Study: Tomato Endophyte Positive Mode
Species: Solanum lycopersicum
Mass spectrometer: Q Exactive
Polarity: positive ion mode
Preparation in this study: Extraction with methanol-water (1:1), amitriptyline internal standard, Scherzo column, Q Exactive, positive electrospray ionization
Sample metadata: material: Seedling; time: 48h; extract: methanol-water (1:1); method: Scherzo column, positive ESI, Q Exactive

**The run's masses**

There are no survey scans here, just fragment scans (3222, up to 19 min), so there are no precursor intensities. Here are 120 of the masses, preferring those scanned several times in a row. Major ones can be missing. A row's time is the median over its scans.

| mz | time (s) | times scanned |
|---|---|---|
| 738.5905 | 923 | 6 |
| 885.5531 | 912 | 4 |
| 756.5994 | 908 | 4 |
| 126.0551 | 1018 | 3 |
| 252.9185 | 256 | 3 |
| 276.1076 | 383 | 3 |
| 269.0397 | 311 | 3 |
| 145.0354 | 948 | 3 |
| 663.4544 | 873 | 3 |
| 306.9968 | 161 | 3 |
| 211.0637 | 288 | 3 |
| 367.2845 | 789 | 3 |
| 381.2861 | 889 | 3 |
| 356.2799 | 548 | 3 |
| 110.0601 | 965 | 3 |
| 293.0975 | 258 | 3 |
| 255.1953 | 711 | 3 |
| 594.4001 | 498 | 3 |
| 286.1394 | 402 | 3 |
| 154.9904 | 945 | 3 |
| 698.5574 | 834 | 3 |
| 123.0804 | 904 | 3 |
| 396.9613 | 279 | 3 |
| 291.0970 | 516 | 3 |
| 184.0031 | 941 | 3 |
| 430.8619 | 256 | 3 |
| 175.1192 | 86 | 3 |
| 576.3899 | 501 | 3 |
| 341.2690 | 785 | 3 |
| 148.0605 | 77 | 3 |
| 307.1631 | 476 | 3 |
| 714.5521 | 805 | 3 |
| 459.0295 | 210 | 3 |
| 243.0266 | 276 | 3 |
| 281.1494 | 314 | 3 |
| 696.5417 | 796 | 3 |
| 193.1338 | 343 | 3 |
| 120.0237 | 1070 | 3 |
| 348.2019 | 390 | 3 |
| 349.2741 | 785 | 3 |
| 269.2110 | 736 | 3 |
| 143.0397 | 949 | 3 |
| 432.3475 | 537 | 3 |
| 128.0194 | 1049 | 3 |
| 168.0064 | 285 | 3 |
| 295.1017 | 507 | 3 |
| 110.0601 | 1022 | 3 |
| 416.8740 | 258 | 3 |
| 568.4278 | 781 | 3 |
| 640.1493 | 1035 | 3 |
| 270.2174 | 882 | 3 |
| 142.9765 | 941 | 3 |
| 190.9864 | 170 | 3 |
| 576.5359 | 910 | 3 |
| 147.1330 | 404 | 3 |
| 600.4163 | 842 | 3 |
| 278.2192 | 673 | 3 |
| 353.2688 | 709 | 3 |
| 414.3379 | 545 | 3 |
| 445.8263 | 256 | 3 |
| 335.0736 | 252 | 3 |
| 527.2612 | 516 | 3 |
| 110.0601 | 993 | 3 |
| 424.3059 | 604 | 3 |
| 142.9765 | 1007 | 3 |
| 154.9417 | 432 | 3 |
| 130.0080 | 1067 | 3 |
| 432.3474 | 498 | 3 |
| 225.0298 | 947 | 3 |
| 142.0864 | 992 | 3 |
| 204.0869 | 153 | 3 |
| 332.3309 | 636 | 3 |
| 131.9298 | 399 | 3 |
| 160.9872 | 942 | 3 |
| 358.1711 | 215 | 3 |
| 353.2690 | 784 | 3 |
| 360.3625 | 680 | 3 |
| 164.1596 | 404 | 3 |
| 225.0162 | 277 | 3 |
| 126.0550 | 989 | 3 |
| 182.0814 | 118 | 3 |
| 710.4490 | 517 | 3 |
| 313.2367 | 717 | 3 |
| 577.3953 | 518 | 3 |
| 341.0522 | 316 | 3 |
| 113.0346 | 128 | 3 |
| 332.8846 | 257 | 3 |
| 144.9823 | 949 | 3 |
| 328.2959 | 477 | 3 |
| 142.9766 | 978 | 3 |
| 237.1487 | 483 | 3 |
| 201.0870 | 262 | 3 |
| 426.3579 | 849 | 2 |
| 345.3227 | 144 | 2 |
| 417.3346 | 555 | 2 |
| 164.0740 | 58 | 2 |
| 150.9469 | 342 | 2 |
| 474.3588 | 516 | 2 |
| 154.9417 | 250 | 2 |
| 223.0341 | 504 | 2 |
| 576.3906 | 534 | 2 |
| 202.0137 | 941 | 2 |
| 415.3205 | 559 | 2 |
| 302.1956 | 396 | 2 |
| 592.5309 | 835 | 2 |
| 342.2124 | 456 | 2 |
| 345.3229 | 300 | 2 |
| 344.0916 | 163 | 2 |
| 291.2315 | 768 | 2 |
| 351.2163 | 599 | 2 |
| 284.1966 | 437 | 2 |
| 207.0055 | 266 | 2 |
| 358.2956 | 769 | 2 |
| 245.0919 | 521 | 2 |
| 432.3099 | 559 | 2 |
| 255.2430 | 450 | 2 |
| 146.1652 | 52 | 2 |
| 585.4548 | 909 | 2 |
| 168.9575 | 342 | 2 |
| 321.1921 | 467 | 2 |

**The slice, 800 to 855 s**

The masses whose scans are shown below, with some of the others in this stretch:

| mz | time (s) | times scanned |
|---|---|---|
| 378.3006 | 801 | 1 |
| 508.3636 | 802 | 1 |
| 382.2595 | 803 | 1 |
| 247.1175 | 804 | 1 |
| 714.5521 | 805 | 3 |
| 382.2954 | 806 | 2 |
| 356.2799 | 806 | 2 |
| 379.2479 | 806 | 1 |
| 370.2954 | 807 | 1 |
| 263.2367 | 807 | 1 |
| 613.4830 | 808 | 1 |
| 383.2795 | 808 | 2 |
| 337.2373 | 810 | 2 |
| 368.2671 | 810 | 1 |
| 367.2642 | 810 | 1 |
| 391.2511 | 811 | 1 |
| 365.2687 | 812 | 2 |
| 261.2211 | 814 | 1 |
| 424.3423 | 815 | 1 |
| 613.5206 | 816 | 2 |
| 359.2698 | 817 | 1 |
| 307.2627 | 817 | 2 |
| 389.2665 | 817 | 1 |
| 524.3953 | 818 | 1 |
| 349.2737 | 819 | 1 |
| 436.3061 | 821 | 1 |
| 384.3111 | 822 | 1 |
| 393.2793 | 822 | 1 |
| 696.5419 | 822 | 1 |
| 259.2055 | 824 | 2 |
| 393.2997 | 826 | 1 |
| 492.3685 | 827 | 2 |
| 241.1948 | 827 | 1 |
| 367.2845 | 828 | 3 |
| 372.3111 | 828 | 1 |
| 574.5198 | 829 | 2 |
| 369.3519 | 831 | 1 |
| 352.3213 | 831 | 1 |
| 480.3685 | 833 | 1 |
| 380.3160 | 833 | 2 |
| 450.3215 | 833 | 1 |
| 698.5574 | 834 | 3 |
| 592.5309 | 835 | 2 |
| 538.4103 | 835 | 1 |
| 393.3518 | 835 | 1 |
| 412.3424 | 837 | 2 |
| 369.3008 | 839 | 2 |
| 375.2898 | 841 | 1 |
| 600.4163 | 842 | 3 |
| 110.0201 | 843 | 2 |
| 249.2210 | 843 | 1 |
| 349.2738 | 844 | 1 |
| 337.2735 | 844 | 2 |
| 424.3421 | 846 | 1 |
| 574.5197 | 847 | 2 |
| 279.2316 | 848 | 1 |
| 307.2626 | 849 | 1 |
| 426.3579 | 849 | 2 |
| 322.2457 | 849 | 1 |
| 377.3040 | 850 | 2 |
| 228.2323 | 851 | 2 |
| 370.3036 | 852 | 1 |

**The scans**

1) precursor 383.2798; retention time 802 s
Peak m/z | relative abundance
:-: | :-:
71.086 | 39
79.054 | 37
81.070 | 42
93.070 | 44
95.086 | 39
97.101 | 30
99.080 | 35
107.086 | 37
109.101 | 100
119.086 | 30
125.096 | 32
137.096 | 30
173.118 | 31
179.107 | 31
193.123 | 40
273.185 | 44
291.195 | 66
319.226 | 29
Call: Assigned product ions: 109.101 C8H13+, 93.070 C7H9+. Ion formula C22H39O5+; adduct and structure open. Likely class: Fatty Acyls.

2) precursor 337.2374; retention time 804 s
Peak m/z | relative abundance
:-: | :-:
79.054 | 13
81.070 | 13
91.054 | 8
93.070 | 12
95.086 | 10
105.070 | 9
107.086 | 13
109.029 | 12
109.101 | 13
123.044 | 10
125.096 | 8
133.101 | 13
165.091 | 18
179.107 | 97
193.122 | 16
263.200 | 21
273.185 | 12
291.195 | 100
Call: Assigned ions: 291.195 C18H27O3+, 179.107 C11H15O2+. Ion formula C20H33O4+; adduct and structure open.

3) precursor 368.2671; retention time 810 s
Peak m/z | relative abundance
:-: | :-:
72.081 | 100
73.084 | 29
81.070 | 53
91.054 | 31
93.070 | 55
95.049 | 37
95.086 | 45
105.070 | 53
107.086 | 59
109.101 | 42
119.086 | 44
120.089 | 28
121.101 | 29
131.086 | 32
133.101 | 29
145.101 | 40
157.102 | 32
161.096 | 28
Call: Ion formula probably C25H35O2+. What was isolated is the M+1 isotope of that ion.

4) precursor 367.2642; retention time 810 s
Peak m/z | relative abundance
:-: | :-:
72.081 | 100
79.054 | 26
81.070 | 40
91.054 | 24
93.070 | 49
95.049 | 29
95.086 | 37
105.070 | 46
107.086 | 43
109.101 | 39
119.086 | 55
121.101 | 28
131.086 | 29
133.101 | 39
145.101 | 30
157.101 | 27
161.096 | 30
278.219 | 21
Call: Assigned ions: 119.086 C9H11+, 105.070 C8H9+, 93.070 C7H9+. Ion formula C25H35O2+; adduct and structure open.
Possible structures (probability):
  0.19 CC(C=O)=CC=CC=C(C)C=CC=C(C)C=CC1C(C)=CC(O)CC1(C)C as [M+H]+
  0.08 CC(C=O)=CC=CC=C(C)C=CC=C(C)C=CC1(O)C(C)(C)CCCC1(C)O as [M+H-H2O]+
  0.73 other

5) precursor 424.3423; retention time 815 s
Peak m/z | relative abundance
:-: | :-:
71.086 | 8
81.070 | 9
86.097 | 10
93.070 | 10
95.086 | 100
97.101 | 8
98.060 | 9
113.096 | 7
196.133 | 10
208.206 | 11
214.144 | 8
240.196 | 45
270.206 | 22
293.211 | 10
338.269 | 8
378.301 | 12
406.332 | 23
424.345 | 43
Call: Assigned product ions: 406.332 C25H44NO3+, 240.196 C14H26NO2+, 95.086 C7H11+. Ion formula C25H46NO4+; adduct and structure open.

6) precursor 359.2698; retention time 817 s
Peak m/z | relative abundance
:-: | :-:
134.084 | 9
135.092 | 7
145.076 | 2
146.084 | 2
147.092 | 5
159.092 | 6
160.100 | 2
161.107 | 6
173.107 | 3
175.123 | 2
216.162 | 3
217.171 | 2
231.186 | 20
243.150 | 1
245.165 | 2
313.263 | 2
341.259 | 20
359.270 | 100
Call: Assigned ions: 341.259 C22H33N2O+, 231.186 C15H23N2+. Formula only (level 4): C22H34N2O2, [M+H]+.

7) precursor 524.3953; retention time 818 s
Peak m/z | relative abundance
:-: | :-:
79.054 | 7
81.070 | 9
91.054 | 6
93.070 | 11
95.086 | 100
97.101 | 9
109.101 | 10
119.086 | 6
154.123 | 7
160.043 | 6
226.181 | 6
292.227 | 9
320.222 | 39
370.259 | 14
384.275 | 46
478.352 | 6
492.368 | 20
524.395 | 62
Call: Assigned ions: 492.368 C29H50NO5+, 384.275 C21H38NO5+, 320.222 C19H30NO3+, 95.086 C7H11+. Ion formula C30H54NO6+; adduct and structure open.

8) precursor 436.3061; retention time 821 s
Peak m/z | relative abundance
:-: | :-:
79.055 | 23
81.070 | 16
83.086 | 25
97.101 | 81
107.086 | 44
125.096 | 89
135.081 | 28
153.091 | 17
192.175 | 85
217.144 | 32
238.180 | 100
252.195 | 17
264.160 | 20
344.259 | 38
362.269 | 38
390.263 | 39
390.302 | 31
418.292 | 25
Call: Fragments: 238.180 C14H24NO2+, 125.096 C8H13O+. Ion formula C25H42NO5+; adduct and structure open.

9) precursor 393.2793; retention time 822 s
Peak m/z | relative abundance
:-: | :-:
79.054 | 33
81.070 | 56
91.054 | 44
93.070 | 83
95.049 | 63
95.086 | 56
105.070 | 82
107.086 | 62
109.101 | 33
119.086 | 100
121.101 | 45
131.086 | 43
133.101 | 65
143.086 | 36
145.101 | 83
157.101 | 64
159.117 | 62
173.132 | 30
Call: Fragment formulas: 145.101 C11H13+, 119.086 C9H11+, 93.070 C7H9+. Likely formula C27H36O2 ([M+H]+, ion C27H37O2+). Likely class: Prenol lipids.
Possible structures for C27H36O2 [M+H]+ (probability):
  0.37 3-hydroxy-10'-apo-alpha-carotenal, CC(C=CC=O)=CC=CC=C(C)C=CC=C(C)C=CC1C(C)=CC(O)CC1(C)C
  0.63 other

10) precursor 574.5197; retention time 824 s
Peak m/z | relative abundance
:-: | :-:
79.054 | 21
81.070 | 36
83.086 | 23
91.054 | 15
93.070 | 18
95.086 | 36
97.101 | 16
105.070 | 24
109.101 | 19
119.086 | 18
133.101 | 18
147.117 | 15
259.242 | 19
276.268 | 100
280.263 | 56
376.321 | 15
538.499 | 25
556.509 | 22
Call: Precursor loses H2O to 556.509, 2 H2O to 538.499. Likely the lipid Cer 37:4;O2 (C37H67NO3, [M+H]+).

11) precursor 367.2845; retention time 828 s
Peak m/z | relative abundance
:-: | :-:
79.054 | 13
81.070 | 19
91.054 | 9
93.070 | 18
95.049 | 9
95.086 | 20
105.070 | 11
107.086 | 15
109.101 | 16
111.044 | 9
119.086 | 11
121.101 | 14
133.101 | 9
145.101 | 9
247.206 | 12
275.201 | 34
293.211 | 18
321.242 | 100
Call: Peaks explained: 321.242 C20H33O3+, 95.086 C7H11+, 81.070 C6H9+. Likely formula C22H38O4 ([M+H]+, ion C22H39O4+).

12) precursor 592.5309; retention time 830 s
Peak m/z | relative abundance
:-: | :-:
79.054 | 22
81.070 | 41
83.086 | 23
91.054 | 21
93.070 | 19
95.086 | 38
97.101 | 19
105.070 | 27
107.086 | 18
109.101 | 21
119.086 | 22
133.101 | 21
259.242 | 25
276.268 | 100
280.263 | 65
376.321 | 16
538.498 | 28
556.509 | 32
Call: Precursor loses 2 H2O to 556.509, 3 H2O to 538.498. Peaks explained: 556.509 C37H66NO2+, 538.498 C37H64NO+, 280.263 C18H34NO+, 276.268 C19H34N+, 95.086 C7H11+, 81.070 C6H9+. Ion formula probably C37H70NO4+.

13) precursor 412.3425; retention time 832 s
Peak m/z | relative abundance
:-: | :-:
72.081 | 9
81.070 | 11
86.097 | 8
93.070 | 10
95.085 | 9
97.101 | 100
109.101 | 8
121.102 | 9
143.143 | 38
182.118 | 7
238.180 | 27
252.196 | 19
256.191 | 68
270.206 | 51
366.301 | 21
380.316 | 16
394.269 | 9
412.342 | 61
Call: Assigned ions: 270.206 C15H28NO3+, 256.191 C14H26NO3+, 97.101 C7H13+. Ion formula C24H46NO4+; adduct and structure open.

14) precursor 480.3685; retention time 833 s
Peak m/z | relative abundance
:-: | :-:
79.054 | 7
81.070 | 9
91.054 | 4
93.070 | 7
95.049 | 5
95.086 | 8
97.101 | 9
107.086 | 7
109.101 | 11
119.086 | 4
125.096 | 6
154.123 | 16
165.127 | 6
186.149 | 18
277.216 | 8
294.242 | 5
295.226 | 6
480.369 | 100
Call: Assigned ions: 186.149 C10H20NO2+, 154.123 C9H16NO+. Formula only (level 4): C28H49NO5, [M+H]+.

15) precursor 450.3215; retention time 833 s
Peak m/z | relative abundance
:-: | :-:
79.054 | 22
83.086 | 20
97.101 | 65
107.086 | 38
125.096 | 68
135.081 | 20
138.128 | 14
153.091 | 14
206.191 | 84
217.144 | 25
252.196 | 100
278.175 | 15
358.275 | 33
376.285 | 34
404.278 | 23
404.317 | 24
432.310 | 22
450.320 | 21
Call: Fragment formulas: 252.196 C15H26NO2+, 206.191 C14H24N+, 125.096 C8H13O+, 97.101 C7H13+. Ion formula C26H44NO5+; adduct and structure open.

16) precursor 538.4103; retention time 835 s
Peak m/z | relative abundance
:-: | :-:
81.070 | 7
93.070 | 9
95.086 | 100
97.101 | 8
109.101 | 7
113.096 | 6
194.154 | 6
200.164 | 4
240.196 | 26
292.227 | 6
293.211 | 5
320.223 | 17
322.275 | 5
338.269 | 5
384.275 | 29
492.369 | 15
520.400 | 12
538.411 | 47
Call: Assigned product ions: 520.400 C31H54NO5+, 492.369 C29H50NO5+, 384.275 C21H38NO5+, 320.223 C19H30NO3+, 240.196 C14H26NO2+, 95.086 C7H11+. Ion formula C31H56NO6+; adduct and structure open.

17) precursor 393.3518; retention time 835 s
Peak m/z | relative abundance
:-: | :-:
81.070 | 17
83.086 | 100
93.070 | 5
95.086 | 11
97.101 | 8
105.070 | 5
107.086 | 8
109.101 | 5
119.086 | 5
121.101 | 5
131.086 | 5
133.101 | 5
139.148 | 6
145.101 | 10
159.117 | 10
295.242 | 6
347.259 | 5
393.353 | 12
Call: Assigned product ions: 159.117 C12H15+, 145.101 C11H13+, 107.086 C8H11+, 95.086 C7H11+, 83.086 C6H11+, 81.070 C6H9+. Ion formula probably C29H45+.
Possible structures (probability):
  0.08 7alpha-Hydroxystigmasterol, CCC(C=CC(C)C1CCC2C3C(O)C=C4CC(O)CCC4(C)C3CCC12C)C(C)C as [M+H-2H2O]+
  0.05 CCC(C=CC(C)C1CCC2C3C=CC4=CC=CCC4(C)C3CCC12C)C(C)C as [M+H]+
  0.05 CCC(C=CC(C)C1CCC2C3CC=C4CC(O)CC(O)C4(C)C3CCC12C)C(C)C as [M+H-2H2O]+
  0.82 other

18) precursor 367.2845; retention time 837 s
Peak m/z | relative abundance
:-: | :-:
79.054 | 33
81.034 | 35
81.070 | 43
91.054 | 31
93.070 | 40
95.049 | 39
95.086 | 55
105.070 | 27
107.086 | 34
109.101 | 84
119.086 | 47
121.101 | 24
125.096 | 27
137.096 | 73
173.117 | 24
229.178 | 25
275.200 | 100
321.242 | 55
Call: Precursor loses C2H6O to 321.242. Fragment formulas: 137.096 C9H13O+, 109.101 C8H13+. Likely formula C22H38O4 ([M+H]+, ion C22H39O4+).

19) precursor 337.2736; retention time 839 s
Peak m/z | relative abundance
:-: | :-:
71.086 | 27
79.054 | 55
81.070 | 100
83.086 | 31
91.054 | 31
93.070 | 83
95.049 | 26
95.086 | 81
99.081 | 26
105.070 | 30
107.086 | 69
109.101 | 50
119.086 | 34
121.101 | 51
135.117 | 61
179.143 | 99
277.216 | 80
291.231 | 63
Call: Peaks explained: 179.143 C12H19O+, 81.070 C6H9+. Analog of FA 18:3;O; mass difference +42.0470, +C3H6. 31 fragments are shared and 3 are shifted. That gives C21H36O3 ([M+H]+). Suggests C3H6 more (longer chain). Treat the relationship as a lead only.

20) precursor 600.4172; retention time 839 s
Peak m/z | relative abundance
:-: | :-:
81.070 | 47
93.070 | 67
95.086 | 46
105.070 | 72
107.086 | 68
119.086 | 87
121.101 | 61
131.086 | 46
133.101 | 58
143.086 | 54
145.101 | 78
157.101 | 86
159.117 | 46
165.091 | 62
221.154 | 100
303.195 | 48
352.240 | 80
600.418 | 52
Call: Fragments with one fitting formula: 157.101 C12H13+, 145.101 C11H13+, 119.086 C9H11+, 107.086 C8H11+, 105.070 C8H9+. Tentative formulas, best first: C36H59NO4P+, score 0.22. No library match.

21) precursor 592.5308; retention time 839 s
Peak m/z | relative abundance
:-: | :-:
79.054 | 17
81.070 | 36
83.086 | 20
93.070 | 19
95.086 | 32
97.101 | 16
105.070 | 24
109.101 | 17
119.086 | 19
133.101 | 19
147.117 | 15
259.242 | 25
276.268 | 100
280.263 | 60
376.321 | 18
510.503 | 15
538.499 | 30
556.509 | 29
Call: Precursor loses 2 H2O to 556.509, 3 H2O to 538.499. Fragment formulas: 280.263 C18H34NO+, 276.268 C19H34N+, 95.086 C7H11+, 81.070 C6H9+. Ion formula probably C37H70NO4+.

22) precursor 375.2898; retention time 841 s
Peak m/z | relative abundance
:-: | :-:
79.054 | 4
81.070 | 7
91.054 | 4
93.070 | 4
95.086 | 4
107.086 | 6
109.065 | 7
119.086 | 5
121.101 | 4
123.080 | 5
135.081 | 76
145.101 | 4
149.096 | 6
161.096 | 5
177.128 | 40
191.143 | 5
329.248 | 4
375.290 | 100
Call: Fragment formulas: 177.128 C12H17O+, 135.081 C9H11O+, 109.065 C7H9O+, 81.070 C6H9+. Ion formula C24H39O3+; adduct and structure open.

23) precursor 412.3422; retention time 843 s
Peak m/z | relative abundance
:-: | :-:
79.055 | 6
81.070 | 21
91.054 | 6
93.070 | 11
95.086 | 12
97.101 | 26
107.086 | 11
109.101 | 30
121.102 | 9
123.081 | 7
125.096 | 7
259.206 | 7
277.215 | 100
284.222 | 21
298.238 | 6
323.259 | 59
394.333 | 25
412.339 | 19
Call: Precursor loses H2O to 394.333. Ion formula probably C24H46NO4+. A better scan would help confirm this.

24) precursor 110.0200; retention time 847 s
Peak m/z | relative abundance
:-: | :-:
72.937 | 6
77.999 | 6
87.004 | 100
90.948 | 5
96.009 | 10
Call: Likely inorganic or metal-containing ion.

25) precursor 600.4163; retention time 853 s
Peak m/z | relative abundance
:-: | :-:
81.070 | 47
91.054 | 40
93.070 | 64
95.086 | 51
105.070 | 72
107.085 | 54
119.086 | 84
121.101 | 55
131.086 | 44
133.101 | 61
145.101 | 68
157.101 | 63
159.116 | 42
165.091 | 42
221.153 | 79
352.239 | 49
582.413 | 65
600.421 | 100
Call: Fragments with one fitting formula: 157.101 C12H13+, 145.101 C11H13+, 119.086 C9H11+, 105.070 C8H9+, 93.070 C7H9+. Tentative formulas, best first: C36H59NO4P+, score 0.09. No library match.

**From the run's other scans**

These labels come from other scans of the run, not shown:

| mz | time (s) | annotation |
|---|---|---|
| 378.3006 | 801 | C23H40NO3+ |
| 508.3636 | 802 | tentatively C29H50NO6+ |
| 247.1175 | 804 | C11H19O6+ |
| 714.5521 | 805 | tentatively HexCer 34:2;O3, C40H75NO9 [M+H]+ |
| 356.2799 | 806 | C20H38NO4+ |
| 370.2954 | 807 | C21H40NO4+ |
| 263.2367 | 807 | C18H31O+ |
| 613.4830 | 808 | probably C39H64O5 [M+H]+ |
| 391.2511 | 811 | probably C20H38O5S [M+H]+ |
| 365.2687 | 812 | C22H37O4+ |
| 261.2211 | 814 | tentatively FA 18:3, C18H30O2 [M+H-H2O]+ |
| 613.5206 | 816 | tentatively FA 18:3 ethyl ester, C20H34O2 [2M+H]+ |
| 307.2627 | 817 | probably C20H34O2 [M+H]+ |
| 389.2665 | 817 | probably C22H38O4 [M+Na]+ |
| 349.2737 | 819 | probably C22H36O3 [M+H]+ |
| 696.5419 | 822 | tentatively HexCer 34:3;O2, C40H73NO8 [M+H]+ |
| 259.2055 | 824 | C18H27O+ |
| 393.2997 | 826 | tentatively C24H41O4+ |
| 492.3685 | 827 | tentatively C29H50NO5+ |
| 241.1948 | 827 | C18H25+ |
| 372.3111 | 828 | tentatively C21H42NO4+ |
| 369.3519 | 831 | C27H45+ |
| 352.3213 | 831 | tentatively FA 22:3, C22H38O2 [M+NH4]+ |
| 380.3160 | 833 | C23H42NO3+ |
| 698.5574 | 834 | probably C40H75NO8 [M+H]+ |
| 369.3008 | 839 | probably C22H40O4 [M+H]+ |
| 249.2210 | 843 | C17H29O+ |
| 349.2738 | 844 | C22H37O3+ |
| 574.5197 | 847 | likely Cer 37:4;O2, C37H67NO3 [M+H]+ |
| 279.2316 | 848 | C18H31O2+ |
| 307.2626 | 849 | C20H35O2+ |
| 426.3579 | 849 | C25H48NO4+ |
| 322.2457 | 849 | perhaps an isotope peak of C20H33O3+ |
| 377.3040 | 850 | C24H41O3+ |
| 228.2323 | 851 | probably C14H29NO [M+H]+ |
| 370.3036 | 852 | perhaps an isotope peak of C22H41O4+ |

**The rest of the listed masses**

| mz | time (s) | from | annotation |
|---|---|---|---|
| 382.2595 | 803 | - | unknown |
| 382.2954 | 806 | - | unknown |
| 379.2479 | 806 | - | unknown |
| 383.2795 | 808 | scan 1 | C22H39O5+ |
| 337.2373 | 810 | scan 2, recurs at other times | C20H33O4+ (perhaps background, or a peak's tail) |
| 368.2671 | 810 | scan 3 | perhaps an isotope peak of C25H35O2+ |
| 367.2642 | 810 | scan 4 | C25H35O2+ |
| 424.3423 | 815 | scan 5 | C25H46NO4+ |
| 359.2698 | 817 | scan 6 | probably C22H34N2O2 [M+H]+ |
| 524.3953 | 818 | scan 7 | C30H54NO6+ |
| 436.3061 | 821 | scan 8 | C25H42NO5+ |
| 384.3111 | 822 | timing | probably [M+NH4]+ of the molecule that gives 389.2665 (C22H38O4) |
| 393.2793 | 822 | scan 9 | probably C27H36O2 [M+H]+ |
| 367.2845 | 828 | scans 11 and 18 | probably C22H38O4 [M+H]+ |
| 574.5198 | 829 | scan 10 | likely Cer 37:4;O2, C37H67NO3 [M+H]+ |
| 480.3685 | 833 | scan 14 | probably C28H49NO5 [M+H]+ |
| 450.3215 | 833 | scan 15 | C26H44NO5+ |
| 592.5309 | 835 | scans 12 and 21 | tentatively C37H70NO4+ |
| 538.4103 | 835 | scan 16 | C31H56NO6+ |
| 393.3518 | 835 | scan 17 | tentatively C29H45+ |
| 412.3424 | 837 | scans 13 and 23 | C24H46NO4+ |
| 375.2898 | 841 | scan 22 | C24H39O3+ |
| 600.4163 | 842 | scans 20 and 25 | unknown |
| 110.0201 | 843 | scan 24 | probably an inorganic or metal-containing ion |
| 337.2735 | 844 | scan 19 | probably C21H36O3 [M+H]+ |
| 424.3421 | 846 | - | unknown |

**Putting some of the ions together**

- At 817 s, 2 masses probably come from one molecule, C22H38O4: 389.2665 [M+Na]+ and 384.3111 [M+NH4]+.